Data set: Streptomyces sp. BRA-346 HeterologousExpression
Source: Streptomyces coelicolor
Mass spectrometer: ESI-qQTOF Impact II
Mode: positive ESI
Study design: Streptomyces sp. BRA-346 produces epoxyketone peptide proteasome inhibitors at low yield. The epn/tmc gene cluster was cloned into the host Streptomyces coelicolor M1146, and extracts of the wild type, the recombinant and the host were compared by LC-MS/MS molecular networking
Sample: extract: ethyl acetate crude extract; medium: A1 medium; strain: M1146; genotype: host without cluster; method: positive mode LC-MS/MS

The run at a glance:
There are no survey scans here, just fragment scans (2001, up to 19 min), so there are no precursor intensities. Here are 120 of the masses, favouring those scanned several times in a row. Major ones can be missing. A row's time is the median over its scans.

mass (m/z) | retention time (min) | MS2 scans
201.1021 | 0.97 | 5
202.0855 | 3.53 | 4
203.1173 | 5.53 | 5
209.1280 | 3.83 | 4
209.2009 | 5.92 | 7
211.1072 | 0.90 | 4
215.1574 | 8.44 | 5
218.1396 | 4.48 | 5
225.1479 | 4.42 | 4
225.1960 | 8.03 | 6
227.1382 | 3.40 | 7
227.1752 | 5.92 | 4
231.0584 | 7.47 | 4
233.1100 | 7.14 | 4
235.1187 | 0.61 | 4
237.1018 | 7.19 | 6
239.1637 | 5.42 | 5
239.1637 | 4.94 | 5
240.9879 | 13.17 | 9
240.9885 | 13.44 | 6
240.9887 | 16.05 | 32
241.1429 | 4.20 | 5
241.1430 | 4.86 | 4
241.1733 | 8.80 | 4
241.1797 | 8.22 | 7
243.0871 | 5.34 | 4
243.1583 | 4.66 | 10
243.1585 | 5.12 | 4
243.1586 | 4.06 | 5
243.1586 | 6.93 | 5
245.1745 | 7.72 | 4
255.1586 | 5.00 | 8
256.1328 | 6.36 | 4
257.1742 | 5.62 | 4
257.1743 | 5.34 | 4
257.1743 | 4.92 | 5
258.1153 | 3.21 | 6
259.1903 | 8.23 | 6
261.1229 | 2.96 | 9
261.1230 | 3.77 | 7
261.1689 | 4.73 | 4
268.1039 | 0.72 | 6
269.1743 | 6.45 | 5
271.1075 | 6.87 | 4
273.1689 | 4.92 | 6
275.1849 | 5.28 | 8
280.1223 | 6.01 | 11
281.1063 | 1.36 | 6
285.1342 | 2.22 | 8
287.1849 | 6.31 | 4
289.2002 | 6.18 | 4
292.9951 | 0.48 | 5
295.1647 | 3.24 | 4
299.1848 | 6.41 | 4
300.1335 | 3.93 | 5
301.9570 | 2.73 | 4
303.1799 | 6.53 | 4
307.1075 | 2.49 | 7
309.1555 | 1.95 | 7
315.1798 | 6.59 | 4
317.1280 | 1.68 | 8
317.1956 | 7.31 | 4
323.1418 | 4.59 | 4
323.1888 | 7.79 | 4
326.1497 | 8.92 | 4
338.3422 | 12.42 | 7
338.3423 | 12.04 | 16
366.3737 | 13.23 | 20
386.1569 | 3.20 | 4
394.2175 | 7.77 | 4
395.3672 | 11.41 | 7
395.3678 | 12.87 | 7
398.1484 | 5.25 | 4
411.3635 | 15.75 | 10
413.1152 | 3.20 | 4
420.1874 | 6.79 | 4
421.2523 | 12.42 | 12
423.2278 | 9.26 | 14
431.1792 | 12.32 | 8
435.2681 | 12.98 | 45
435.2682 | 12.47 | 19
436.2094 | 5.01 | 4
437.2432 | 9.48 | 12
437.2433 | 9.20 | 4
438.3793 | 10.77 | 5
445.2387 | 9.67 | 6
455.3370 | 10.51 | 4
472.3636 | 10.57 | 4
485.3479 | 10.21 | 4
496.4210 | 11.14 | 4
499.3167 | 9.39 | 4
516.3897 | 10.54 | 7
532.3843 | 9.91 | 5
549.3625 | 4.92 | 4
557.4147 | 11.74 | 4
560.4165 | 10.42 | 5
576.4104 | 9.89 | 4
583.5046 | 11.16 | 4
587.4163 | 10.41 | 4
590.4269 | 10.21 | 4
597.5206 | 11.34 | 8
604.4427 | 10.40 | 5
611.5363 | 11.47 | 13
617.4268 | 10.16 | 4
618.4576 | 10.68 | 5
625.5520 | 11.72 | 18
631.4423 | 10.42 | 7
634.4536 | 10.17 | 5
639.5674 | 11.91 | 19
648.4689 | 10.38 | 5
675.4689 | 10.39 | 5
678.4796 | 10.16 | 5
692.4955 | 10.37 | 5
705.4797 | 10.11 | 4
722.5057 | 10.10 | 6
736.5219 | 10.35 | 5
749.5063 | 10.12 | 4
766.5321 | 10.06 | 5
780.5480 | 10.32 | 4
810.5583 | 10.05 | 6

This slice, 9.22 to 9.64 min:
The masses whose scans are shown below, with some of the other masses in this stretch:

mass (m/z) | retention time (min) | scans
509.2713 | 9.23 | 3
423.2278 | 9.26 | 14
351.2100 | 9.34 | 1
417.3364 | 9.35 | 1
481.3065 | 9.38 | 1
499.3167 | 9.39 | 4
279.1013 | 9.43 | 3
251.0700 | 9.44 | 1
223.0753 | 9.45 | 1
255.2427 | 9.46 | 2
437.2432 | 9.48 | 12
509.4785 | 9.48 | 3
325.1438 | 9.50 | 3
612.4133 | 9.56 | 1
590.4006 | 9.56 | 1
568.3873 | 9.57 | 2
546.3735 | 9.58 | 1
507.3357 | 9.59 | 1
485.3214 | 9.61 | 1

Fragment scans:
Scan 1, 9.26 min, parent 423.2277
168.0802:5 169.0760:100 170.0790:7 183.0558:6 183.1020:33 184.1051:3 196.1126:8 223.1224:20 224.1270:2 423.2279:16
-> Fragment formulas: 223.1224 C15H15N2+, 196.1126 C14H14N+, 183.1020 C10H15O3+, 169.0760 C11H9N2+. Best ion formula, uncertain: C25H31N2O4+. Estimated probability 0.66.

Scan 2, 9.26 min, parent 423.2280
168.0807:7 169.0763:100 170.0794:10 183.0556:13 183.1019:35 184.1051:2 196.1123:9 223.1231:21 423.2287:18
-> Assigned ions: 223.1231 C15H15N2+, 196.1123 C14H14N+, 183.1019 C10H15O3+, 183.0556 C11H7N2O+, 169.0763 C11H9N2+, 168.0807 C12H10N+. Best ion formula, uncertain: C25H31N2O4+. Estimated probability 0.66.

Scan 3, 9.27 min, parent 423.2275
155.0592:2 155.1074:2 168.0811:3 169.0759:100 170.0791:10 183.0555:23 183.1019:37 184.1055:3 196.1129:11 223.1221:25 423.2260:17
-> Assigned product ions: 223.1221 C15H15N2+, 196.1129 C14H14N+, 183.1019 C10H15O3+, 183.0555 C11H7N2O+, 169.0759 C11H9N2+. Best ion formula, uncertain: C25H31N2O4+. Estimated probability 0.66.

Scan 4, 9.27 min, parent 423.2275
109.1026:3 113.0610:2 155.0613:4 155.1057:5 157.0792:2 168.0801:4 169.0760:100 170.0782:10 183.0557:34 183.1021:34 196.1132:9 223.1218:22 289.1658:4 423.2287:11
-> Assigned ions: 183.1021 C10H15O3+, 169.0760 C11H9N2+. Best ion formula, uncertain: C25H31N2O4+. Estimated probability 0.66.

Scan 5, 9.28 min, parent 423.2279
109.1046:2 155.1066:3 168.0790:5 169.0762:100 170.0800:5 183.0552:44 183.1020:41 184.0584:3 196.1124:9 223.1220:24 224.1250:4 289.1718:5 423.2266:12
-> Fragments: 183.1020 C10H15O3+, 183.0552 C11H7N2O+, 169.0762 C11H9N2+. Best ion formula, uncertain: C25H31N2O4+. Estimated probability 0.66.

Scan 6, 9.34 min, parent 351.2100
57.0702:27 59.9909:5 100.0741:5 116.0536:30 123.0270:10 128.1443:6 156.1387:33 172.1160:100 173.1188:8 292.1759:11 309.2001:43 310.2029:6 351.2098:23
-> Precursor loses C2H2O to 309.2001. Assigned product ions: 309.2001 C17H29N2OS+, 172.1160 C9H18NS+, 156.1387 C9H18NO+, 116.0536 C5H10NS+. Likely formula C19H30N2O2S ([M+H]+, ion C19H31N2O2S+). Estimated probability 0.83.

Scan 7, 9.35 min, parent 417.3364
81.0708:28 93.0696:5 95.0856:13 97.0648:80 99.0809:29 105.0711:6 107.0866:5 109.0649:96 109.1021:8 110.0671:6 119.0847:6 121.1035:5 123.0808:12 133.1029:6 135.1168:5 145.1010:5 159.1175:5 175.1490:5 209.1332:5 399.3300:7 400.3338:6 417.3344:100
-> Fragments: 109.0649 C7H9O+, 99.0809 C6H11O+, 97.0648 C6H9O+. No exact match. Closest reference: testosterone 4-methylvalerate, CC(C)CCC(=O)OC1CCC2C3CCC4=CC(=O)CCC4(C)C3CCC12C ([M+H]+ 387.2894), shifted by +30.0470 (+C2H6). (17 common, 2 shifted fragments) So [M+H]+ of C27H44O3. The scaffold is a hypothesis.

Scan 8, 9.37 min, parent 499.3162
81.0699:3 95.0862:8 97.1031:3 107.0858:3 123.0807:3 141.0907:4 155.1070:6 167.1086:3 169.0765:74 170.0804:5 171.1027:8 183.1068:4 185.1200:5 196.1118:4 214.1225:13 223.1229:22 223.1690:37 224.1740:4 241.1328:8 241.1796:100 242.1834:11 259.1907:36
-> Best ion formula, uncertain: C29H43N2O5+. Estimated probability 0.58.

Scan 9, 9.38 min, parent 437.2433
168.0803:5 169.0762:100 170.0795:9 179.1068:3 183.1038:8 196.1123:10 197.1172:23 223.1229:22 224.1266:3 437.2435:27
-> Peaks explained: 223.1229 C15H15N2+, 197.1172 C11H17O3+, 196.1123 C14H14N+, 169.0762 C11H9N2+. Best ion formula, uncertain: C26H33N2O4+. Estimated probability 0.57.

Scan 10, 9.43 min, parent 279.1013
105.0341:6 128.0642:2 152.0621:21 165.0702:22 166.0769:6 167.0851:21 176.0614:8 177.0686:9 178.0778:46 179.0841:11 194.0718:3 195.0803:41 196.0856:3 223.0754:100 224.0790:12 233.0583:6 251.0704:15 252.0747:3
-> Fragments: 223.0754 C15H11O2+, 195.0803 C14H11O+, 165.0702 C13H9+. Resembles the [M+H-H2O]+ spectrum of Fenbufen (O=C(O)CCC(=O)c1ccc(-c2ccccc2)cc1, m/z 237.0910); the precursor differs by +C2H2O. (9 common, 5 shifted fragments) That gives C18H15O3+. The scaffold is a hypothesis.

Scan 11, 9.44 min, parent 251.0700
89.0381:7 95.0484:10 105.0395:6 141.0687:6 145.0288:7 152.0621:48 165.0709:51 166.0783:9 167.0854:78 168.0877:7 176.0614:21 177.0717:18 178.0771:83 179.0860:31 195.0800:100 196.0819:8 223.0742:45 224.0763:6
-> Fragment formulas: 195.0800 C14H11O+, 179.0860 C14H11+, 167.0854 C13H11+, 145.0288 C9H5O2+. Composition C16H11O3+; not identified further. Estimated probability 1.00.

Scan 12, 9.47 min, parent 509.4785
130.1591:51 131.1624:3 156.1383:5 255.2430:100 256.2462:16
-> Assigned ions: 255.2430 C15H31N2O+, 130.1591 C8H20N+. Composition C30H61N4O2+; not identified further. Estimated probability 0.98.

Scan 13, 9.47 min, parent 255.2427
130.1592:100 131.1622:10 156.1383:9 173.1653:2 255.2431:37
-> Fragments: 156.1383 C9H18NO+, 130.1592 C8H20N+. Likely formula C15H30N2O ([M+H]+, ion C15H31N2O+). Estimated probability 0.99. Class: Organic carbonic acids and derivatives.
Chance of each structure for C15H30N2O [M+H]+:
- 1,1-dibutyl-3-cyclohexylurea, CCCCN(CCCC)C(=O)NC1CCCCC1: 32%
- 3-cyclohexyl-1,1-bis(2-methylpropyl)urea, CC(C)CN(CC(C)C)C(=O)NC1CCCCC1: 17%
- something else: 51%

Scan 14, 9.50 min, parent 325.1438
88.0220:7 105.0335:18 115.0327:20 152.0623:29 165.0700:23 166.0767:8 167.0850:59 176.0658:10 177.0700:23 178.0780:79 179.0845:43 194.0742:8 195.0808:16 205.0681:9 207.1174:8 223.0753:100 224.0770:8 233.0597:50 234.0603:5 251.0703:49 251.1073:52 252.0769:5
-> Assigned product ions: 251.1073 C17H15O2+, 251.0703 C16H11O3+, 223.0753 C15H11O2+, 167.0850 C13H11+. [M+H]+ of C20H20O4; best candidate, uncertain: diethyl (E)-2,3-diphenylbut-2-enedioate, CCOC(=O)C(=C(C(=O)OCC)c1ccccc1)c1ccccc1. Estimated probability 0.57.
Chance of each structure for C20H20O4 [M+H]+:
- diethyl (E)-2,3-diphenylbut-2-enedioate, CCOC(=O)C(=C(C(=O)OCC)c1ccccc1)c1ccccc1: 57%
- something else: 43%

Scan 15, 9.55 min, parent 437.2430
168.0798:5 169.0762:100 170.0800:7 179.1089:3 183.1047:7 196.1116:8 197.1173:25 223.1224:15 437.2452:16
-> Peaks explained: 223.1224 C15H15N2+, 197.1173 C11H17O3+, 169.0762 C11H9N2+. Best ion formula, uncertain: C26H33N2O4+. Estimated probability 0.57.

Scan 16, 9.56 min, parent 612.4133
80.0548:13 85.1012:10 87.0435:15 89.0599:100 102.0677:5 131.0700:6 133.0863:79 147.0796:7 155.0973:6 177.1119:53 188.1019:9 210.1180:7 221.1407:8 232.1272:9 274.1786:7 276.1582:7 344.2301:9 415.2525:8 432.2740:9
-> By mass alone: 133.0863 C6H13O3+, 131.0700 C6H11O3+, 89.0599 C4H9O2+, 87.0435 C4H7O2+, 85.1012 C6H13+.

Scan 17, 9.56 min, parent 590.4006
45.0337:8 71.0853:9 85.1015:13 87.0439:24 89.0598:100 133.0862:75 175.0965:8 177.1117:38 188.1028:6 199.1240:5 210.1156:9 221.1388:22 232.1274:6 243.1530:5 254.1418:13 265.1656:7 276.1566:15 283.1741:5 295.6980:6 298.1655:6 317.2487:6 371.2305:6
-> By mass alone: 133.0862 C6H13O3+, 89.0598 C4H9O2+, 87.0439 C4H7O2+, 85.1015 C6H13+, 71.0853 C5H11+. Tentative formulas, best first: C29H56N3O9+, score 0.35.

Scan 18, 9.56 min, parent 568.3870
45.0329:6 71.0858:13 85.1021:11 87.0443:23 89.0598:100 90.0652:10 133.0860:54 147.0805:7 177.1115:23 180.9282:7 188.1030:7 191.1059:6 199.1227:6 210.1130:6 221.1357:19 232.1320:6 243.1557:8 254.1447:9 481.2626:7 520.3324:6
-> By mass alone: 133.0860 C6H13O3+, 89.0598 C4H9O2+, 87.0443 C4H7O2+, 71.0858 C5H11+, 45.0329 C2H5O+.

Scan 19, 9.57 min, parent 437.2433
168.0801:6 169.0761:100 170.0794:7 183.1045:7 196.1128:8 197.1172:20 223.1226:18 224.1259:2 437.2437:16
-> Assigned product ions: 223.1226 C15H15N2+, 197.1172 C11H17O3+, 169.0761 C11H9N2+. Best ion formula, uncertain: C26H33N2O4+. Estimated probability 0.57.

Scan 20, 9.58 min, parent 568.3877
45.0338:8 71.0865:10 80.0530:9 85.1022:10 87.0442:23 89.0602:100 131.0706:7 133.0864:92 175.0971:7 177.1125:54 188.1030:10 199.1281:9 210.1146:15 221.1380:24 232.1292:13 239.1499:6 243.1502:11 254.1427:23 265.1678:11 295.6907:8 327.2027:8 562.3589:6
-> By mass alone: 133.0864 C6H13O3+, 131.0706 C6H11O3+, 89.0602 C4H9O2+, 87.0442 C4H7O2+, 45.0338 C2H5O+.

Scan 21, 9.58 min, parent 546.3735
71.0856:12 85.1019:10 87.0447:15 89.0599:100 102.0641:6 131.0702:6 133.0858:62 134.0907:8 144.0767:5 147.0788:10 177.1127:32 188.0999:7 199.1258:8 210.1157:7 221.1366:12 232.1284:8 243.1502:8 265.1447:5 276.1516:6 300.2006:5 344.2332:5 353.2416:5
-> By mass alone: 133.0858 C6H13O3+, 131.0702 C6H11O3+, 89.0599 C4H9O2+, 87.0447 C4H7O2+, 71.0856 C5H11+.

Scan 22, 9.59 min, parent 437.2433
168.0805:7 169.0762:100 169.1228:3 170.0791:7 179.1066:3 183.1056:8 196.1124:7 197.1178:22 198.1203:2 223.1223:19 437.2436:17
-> Peaks explained: 223.1223 C15H15N2+, 197.1178 C11H17O3+, 196.1124 C14H14N+, 169.0762 C11H9N2+, 168.0805 C12H10N+. Best ion formula, uncertain: C26H33N2O4+. Estimated probability 0.57.

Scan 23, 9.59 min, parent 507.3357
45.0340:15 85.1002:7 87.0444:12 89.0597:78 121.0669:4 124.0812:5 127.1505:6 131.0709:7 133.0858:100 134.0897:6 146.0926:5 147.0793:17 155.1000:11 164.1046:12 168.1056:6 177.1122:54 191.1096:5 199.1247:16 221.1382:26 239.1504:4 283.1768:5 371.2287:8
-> By mass alone: 133.0858 C6H13O3+, 131.0709 C6H11O3+, 89.0597 C4H9O2+, 87.0444 C4H7O2+, 45.0340 C2H5O+.

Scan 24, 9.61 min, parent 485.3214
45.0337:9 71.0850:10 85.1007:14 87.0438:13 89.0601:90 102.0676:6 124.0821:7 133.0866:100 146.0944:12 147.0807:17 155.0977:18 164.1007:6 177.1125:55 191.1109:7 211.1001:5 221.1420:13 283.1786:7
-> By mass alone: 89.0601 C4H9O2+, 87.0438 C4H7O2+, 85.1007 C6H13+, 71.0850 C5H11+, 45.0337 C2H5O+.

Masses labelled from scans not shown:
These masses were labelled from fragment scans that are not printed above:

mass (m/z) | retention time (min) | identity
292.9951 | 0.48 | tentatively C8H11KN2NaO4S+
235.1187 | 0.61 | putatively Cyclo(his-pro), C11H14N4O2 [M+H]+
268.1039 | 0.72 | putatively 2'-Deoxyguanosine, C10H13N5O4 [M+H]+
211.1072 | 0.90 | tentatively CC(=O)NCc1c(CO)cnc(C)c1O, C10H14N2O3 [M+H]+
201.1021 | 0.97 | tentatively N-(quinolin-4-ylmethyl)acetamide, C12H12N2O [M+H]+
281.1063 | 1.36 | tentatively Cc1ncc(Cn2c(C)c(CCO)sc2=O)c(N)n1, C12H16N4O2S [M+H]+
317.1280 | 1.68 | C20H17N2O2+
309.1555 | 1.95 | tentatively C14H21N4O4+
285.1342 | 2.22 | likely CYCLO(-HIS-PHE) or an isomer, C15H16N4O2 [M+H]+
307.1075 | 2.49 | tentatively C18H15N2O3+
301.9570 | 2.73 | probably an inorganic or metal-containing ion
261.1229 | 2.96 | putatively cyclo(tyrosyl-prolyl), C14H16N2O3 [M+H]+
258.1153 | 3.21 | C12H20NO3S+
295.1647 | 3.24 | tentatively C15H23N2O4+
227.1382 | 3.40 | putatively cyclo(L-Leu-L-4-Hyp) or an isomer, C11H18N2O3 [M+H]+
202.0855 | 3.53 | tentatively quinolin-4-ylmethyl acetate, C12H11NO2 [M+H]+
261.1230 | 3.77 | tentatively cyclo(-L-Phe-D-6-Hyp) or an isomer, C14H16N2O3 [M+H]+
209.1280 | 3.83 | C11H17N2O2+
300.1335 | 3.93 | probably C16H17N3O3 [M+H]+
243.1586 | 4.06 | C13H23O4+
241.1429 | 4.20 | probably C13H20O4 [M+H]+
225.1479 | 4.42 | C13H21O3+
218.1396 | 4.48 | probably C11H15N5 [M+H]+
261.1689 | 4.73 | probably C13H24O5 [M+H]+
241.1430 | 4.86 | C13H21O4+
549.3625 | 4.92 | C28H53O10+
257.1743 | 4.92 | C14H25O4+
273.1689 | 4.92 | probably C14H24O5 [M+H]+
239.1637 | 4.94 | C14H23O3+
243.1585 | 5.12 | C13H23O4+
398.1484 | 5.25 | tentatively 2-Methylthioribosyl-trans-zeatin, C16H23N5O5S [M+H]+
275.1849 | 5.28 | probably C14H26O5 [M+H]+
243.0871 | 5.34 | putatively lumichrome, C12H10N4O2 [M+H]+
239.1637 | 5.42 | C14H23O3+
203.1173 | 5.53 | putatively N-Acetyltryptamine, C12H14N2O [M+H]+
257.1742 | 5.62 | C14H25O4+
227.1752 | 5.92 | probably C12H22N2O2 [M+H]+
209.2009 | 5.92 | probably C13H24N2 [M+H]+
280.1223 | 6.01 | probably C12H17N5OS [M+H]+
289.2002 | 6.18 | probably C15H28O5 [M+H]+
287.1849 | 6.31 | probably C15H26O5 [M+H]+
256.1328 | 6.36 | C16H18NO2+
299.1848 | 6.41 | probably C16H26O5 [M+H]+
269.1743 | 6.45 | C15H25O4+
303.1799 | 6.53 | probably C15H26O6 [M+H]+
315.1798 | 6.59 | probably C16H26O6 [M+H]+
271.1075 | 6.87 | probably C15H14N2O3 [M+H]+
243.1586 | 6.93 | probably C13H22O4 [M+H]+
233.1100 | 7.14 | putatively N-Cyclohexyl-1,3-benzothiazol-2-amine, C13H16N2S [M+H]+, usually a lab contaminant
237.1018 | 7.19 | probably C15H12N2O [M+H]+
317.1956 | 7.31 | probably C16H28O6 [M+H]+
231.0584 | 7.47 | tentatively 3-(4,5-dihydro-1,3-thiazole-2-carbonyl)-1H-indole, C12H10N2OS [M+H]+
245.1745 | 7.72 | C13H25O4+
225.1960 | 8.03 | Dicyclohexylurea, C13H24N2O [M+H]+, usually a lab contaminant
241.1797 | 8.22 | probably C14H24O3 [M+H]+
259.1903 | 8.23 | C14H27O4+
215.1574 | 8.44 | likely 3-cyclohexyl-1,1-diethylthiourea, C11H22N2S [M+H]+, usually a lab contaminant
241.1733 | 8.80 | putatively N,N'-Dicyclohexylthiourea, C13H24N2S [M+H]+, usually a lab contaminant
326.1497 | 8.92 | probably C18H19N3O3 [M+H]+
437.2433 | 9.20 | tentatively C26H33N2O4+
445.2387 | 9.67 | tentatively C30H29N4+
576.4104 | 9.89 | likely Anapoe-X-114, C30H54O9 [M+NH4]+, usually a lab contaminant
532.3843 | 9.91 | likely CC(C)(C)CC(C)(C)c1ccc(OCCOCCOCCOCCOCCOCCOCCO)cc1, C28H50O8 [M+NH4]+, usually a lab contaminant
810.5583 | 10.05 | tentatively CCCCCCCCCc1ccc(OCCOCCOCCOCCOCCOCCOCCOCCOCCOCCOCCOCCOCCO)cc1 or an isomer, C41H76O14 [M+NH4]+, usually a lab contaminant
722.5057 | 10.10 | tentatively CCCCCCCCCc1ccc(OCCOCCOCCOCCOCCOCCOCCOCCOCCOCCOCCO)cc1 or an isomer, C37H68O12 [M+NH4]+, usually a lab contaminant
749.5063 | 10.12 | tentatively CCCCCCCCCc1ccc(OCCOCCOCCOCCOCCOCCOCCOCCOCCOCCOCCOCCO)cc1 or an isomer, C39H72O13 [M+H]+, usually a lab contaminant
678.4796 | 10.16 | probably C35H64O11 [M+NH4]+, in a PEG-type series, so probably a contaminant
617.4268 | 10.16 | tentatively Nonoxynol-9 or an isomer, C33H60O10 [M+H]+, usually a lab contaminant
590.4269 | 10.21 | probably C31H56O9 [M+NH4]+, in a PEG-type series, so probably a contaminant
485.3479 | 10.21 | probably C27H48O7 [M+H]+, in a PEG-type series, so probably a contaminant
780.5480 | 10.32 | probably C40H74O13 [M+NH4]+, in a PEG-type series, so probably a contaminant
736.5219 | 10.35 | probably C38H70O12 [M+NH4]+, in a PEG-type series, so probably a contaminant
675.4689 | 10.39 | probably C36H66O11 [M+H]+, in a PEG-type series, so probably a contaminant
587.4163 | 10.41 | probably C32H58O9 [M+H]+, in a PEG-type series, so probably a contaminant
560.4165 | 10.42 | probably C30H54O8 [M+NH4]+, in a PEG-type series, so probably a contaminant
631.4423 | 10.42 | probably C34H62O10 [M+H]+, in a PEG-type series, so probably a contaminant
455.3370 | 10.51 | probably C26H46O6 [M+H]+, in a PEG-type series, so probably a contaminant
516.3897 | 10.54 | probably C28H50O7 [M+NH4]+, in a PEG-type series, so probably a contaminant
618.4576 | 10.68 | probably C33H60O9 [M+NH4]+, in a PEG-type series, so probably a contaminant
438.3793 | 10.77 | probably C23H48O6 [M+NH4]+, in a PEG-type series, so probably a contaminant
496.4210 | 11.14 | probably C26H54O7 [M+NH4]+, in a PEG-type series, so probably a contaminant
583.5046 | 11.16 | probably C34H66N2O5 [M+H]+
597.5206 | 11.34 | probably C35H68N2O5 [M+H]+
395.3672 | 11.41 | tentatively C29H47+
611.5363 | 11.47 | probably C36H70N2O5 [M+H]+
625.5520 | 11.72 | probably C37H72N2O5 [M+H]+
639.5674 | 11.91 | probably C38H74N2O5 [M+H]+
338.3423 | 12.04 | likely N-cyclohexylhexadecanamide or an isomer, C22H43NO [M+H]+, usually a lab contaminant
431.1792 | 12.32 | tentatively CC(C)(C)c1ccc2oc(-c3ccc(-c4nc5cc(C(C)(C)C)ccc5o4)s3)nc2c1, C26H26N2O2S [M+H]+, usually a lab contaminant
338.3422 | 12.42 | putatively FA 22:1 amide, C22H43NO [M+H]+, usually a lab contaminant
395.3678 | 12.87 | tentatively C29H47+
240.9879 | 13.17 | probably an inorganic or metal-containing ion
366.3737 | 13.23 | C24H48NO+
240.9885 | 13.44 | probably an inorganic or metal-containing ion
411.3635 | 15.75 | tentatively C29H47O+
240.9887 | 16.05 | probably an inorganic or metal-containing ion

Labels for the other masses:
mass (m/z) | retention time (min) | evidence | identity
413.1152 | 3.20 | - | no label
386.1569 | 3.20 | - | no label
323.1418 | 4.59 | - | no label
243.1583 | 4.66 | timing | probably [M+H-H2O]+ of the molecule that gives 261.1689 (C13H24O5)
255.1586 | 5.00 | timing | probably [M+H-H2O]+ of the molecule that gives 273.1689 (C14H24O5)
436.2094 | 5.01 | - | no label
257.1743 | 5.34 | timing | probably [M+H-H2O]+ of the molecule that gives 275.1849 (C14H26O5)
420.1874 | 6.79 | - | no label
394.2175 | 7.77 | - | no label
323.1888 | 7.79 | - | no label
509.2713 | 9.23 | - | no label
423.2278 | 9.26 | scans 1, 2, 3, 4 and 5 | tentatively C25H31N2O4+
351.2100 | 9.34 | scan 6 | probably C19H30N2O2S [M+H]+
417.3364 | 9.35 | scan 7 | probably C27H44O3 [M+H]+
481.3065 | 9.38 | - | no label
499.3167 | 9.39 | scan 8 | tentatively C29H43N2O5+
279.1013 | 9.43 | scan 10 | C18H15O3+
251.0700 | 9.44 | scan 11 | C16H11O3+
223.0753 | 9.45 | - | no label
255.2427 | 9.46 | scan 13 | probably C15H30N2O [M+H]+
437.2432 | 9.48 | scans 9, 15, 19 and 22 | tentatively C26H33N2O4+
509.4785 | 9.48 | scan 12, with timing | probably [2M+H]+ of the molecule that gives 255.2427 (C15H30N2O)
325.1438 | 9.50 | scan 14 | tentatively diethyl (E)-2,3-diphenylbut-2-enedioate, C20H20O4 [M+H]+
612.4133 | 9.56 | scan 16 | no label
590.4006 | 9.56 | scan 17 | no label
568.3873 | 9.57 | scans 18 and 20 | no label
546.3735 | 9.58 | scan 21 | no label
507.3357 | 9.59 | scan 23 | no label
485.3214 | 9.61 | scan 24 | no label
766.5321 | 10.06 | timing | probably [M+NH4]+ of the molecule that gives 749.5063 (C39H72O13), usually a lab contaminant
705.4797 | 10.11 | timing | probably [M+H]+ of the molecule that gives 722.5057 (C37H68O12), usually a lab contaminant
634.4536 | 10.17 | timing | probably [M+NH4]+ of the molecule that gives 617.4268 (tentatively Nonoxynol-9 or an isomer), usually a lab contaminant
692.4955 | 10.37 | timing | probably [M+NH4]+ of the molecule that gives 675.4689 (C36H66O11), in a PEG-type series, so probably a contaminant
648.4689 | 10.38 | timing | probably [M+NH4]+ of the molecule that gives 631.4423 (C34H62O10), in a PEG-type series, so probably a contaminant
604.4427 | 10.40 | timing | probably [M+NH4]+ of the molecule that gives 587.4163 (C32H58O9), in a PEG-type series, so probably a contaminant
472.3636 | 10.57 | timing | probably [M+NH4]+ of the molecule that gives 455.3370 (C26H46O6), in a PEG-type series, so probably a contaminant
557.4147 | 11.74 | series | likely a PEG-type polymer or detergent, one of a series with steps of C2H4O
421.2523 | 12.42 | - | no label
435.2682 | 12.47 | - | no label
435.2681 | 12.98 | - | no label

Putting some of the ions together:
- At 4.73 min, 2 masses probably come from one molecule, C13H24O5: 261.1689 [M+H]+ and 243.1583 [M+H-H2O]+.
- At 4.92 min, 2 masses probably come from one molecule, C14H24O5: 273.1689 [M+H]+ and 255.1586 [M+H-H2O]+.
- At 5.28 min, 2 masses probably come from one molecule, C14H26O5: 275.1849 [M+H]+ and 257.1743 [M+H-H2O]+.
- At 9.46 min, 2 masses probably come from one molecule, C15H30N2O: 255.2427 [M+H]+ and 509.4785 [2M+H]+.
- At 10.10 min, 2 masses probably come from one molecule, tentatively CCCCCCCCCc1ccc(OCCOCCOCCOCCOCCOCCOCCOCCOCCOCCOCCO)cc1 or an isomer (C37H68O12), usually a lab contaminant: 722.5057 [M+NH4]+ and 705.4797 [M+H]+.
- At 10.12 min, 2 masses probably come from one molecule, tentatively CCCCCCCCCc1ccc(OCCOCCOCCOCCOCCOCCOCCOCCOCCOCCOCCOCCO)cc1 or an isomer (C39H72O13), usually a lab contaminant: 749.5063 [M+H]+ and 766.5321 [M+NH4]+.
- At 10.16 min, 2 masses probably come from one molecule, tentatively Nonoxynol-9 or an isomer (C33H60O10), usually a lab contaminant: 617.4268 [M+H]+ and 634.4536 [M+NH4]+.
- At 10.39 min, 2 masses probably come from one molecule, C36H66O11, in a PEG-type series, so probably a contaminant: 675.4689 [M+H]+ and 692.4955 [M+NH4]+.
- At 10.41 min, 2 masses probably come from one molecule, C32H58O9, in a PEG-type series, so probably a contaminant: 587.4163 [M+H]+ and 604.4427 [M+NH4]+.
- At 10.42 min, 2 masses probably come from one molecule, C34H62O10, in a PEG-type series, so probably a contaminant: 631.4423 [M+H]+ and 648.4689 [M+NH4]+.
- At 10.51 min, 2 masses probably come from one molecule, C26H46O6, in a PEG-type series, so probably a contaminant: 455.3370 [M+H]+ and 472.3636 [M+NH4]+.